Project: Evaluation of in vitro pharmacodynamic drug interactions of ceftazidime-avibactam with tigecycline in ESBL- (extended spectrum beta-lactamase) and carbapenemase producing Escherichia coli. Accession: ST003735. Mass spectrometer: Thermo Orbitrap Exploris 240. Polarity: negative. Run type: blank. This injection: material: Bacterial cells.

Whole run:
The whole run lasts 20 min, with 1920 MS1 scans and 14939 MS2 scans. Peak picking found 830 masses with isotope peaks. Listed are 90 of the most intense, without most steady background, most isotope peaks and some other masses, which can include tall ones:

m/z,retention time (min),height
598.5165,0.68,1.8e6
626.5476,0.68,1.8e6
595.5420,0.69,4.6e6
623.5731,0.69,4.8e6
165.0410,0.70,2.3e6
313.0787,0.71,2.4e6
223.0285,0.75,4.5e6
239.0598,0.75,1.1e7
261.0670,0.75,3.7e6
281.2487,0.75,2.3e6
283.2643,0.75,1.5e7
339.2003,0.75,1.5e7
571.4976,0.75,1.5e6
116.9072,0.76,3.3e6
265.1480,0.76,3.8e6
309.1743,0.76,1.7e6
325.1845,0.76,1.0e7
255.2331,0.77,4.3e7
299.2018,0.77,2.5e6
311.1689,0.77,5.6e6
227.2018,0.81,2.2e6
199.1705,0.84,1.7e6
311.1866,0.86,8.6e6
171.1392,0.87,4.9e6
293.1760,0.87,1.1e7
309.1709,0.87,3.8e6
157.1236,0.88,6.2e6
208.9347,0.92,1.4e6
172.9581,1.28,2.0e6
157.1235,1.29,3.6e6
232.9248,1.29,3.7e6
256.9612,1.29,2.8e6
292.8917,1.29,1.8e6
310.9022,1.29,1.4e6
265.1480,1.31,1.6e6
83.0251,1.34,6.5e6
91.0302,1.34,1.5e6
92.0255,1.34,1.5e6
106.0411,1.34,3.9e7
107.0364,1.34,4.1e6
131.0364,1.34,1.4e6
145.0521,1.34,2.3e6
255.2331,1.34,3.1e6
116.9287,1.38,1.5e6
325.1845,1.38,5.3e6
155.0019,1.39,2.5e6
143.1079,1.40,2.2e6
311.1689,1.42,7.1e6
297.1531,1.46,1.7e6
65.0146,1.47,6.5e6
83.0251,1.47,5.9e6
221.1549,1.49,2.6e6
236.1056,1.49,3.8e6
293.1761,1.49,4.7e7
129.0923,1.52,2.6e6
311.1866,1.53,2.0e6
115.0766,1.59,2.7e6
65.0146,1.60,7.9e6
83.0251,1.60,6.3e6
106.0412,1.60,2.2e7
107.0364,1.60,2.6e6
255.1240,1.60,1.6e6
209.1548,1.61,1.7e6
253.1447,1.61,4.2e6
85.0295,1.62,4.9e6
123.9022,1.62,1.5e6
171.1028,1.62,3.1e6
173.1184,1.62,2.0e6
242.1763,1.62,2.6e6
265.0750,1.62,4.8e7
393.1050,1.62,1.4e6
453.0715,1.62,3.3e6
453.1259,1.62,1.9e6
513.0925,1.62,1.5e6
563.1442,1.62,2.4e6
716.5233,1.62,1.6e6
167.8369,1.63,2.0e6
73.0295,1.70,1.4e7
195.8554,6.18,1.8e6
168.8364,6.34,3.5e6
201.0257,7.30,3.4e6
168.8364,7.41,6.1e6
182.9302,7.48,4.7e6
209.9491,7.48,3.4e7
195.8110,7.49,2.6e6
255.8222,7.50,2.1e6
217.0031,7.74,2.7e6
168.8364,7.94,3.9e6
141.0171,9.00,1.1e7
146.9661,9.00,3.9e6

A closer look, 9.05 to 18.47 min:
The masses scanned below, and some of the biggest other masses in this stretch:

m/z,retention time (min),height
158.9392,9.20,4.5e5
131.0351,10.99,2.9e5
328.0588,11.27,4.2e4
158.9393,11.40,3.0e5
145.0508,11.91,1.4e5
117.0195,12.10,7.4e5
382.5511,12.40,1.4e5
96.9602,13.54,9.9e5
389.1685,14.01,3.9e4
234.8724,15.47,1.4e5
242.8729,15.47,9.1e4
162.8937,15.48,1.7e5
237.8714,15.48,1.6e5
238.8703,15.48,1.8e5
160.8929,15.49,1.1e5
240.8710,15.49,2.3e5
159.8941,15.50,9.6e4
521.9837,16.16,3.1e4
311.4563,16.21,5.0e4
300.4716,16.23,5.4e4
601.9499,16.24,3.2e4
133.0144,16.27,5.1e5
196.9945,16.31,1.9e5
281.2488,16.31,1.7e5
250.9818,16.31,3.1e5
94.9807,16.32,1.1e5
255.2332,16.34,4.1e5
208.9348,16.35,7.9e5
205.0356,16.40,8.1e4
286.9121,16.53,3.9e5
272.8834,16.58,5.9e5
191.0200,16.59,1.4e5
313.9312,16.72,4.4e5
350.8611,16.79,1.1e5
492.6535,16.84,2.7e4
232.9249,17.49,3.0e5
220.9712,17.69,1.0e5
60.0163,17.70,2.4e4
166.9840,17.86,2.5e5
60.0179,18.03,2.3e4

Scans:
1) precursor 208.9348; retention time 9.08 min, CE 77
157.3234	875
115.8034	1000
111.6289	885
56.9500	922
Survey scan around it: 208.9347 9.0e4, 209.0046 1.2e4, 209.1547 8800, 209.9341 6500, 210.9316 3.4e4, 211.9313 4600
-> Tentative composition C2H6ClO5S2-. This ion alone may not settle the call. Much of the strong signal is not assigned to this ion.

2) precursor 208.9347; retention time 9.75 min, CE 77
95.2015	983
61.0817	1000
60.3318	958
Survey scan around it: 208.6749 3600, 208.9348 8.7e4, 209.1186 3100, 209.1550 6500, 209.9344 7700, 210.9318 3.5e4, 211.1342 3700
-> Tentative composition C2H6ClO5S2-. This ion alone may not settle the call. Much of the strong signal is not assigned to this ion.

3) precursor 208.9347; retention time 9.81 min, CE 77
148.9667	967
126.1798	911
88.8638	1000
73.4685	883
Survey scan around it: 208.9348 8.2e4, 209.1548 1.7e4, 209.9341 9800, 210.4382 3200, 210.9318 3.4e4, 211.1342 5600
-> Tentative composition C2H6ClO5S2-. This ion alone may not settle the call. Much of the strong signal is not assigned to this ion.

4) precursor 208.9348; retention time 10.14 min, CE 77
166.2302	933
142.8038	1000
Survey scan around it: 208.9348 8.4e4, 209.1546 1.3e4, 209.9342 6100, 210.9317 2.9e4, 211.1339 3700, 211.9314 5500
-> Tentative composition C2H6ClO5S2-. This ion alone may not settle the call. Much of the strong signal is not assigned to this ion.

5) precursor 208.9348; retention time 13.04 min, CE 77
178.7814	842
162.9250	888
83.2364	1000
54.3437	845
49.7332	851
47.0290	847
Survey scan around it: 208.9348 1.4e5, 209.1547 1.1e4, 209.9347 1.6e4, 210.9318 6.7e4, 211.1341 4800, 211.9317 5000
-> Tentative composition C2H6ClO5S2-. This ion alone may not settle the call. Much of the strong signal is not assigned to this ion.

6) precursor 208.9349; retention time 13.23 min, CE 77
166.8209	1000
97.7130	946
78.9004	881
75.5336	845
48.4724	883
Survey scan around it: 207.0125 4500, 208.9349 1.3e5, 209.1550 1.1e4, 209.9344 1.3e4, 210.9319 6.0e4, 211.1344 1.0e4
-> Tentative composition C2H6ClO5S2-. This ion alone may not settle the call. Much of the strong signal is not assigned to this ion.

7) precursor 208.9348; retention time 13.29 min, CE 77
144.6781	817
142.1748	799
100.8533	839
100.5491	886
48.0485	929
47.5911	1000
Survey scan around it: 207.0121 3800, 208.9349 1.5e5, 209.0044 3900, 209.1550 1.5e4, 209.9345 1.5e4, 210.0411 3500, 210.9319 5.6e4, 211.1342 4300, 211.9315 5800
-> Tentative composition C2H6ClO5S2-. This ion alone may not settle the call. Much of the strong signal is not assigned to this ion.

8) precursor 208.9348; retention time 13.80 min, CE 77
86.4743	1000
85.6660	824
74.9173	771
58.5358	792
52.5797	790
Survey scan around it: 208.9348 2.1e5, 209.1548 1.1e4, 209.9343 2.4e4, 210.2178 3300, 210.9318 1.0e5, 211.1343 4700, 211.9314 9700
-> Tentative composition C2H6ClO5S2-. This ion alone may not settle the call. Much of the strong signal is not assigned to this ion.

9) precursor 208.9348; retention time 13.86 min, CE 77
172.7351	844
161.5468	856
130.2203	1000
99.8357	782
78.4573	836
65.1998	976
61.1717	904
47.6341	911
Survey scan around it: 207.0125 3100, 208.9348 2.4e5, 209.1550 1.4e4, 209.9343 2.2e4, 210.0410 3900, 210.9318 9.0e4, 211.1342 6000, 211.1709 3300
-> Tentative composition C2H6ClO5S2-. This ion alone may not settle the call. Much of the strong signal is not assigned to this ion.

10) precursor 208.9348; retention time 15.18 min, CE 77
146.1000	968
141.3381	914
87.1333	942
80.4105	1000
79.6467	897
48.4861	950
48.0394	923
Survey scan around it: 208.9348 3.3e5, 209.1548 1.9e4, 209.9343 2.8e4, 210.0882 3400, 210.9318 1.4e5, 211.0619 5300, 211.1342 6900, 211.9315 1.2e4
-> Tentative composition C2H6ClO5S2-. This ion alone may not settle the call. Much of the strong signal is not assigned to this ion.

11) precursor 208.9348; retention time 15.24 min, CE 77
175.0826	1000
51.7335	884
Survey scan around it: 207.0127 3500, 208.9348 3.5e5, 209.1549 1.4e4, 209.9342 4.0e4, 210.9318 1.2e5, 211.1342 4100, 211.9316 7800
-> Tentative composition C2H6ClO5S2-. This ion alone may not settle the call. Much of the strong signal is not assigned to this ion.

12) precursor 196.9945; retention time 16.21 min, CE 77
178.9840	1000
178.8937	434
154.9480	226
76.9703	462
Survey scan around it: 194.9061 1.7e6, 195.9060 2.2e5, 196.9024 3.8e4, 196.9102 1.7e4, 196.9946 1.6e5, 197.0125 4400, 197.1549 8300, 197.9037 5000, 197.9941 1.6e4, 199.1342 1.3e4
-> Reads as inorganic or metal-containing ion. Confidence 0.80.

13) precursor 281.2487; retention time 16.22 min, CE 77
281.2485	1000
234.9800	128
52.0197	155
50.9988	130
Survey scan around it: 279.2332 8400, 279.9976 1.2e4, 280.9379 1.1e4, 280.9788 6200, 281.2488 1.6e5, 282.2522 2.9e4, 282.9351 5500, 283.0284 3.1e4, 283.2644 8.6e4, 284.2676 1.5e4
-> Composition C18H33O2-; not identified further. A better scan would help confirm this.

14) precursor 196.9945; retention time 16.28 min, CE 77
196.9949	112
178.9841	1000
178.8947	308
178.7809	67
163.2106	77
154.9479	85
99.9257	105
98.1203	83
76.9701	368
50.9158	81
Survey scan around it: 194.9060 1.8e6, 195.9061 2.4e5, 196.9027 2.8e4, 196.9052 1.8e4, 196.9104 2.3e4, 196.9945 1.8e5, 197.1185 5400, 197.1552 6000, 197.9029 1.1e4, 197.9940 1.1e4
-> Reads as inorganic or metal-containing ion. Confidence 0.80.

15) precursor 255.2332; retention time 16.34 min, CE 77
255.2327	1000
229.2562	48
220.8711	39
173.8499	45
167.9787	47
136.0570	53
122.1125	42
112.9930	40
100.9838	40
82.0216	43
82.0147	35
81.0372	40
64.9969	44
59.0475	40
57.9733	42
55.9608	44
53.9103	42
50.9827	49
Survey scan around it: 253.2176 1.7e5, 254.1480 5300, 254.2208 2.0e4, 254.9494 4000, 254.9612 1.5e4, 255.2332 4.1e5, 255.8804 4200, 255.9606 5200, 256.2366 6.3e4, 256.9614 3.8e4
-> Composition C16H31O2-; not identified further. A better scan would help confirm this.

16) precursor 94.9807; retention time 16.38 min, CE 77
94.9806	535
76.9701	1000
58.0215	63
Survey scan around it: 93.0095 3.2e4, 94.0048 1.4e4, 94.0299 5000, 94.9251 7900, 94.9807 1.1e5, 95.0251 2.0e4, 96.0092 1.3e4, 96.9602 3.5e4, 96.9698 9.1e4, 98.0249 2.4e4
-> Composition CH3O3S-; not identified further. A better scan would help confirm this. Confidence 0.98.
Chance of each structure for CH4O3S [M-H]-:
- Methanesulfonic acid, CS(=O)(=O)O, p=26%
- C=S(=O)(O)O, p=4%
- none of these, p=70%
Fragment ions:
- 76.9701 CHO2S-
- 94.9806 CH3O3S- precursor

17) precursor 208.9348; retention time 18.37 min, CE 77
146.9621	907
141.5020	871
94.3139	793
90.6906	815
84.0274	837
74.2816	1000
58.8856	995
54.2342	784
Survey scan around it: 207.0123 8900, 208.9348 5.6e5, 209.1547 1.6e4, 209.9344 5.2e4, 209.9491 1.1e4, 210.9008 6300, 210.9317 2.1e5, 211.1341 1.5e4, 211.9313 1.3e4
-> Tentative composition C2H6ClO5S2-. This ion alone may not settle the call. Much of the strong signal is not assigned to this ion.

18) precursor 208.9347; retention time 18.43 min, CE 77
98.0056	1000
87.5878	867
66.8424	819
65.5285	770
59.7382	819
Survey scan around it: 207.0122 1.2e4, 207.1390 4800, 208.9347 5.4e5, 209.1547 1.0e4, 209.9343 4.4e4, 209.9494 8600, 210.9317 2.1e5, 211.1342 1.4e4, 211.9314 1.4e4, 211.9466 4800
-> Tentative composition C2H6ClO5S2-. This ion alone may not settle the call. Much of the strong signal is not assigned to this ion.

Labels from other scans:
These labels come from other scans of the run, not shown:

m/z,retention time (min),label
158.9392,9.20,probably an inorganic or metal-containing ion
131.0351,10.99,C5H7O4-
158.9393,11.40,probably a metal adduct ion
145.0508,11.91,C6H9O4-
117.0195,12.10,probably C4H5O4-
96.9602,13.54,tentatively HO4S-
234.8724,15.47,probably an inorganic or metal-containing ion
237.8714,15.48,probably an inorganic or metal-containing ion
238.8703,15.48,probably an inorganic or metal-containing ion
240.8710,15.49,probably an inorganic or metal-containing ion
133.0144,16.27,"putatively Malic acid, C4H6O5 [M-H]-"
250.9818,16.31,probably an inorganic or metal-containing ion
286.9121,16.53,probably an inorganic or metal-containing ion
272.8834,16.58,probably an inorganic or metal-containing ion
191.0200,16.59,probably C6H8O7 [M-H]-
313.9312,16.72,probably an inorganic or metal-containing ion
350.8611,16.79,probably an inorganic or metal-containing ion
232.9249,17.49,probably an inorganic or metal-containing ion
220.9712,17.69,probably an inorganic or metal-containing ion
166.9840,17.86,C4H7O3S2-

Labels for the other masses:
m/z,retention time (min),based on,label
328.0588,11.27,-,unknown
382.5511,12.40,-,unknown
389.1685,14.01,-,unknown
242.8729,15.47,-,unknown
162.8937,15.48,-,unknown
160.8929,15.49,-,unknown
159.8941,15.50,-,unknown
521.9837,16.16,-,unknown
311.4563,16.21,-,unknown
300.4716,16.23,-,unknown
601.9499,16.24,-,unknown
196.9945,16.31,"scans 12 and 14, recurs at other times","probably an inorganic or metal-containing ion (perhaps background, or a peak's tail)"
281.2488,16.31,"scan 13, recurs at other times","probably C18H33O2- (perhaps background, or a peak's tail)"
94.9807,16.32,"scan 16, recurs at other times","probably CH3O3S- (perhaps background, or a peak's tail)"
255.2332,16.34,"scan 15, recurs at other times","probably C16H31O2- (perhaps background, or a peak's tail)"
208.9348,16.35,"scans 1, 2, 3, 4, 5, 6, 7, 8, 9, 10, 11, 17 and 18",tentatively C2H6ClO5S2- (the spectrum may be mixed)
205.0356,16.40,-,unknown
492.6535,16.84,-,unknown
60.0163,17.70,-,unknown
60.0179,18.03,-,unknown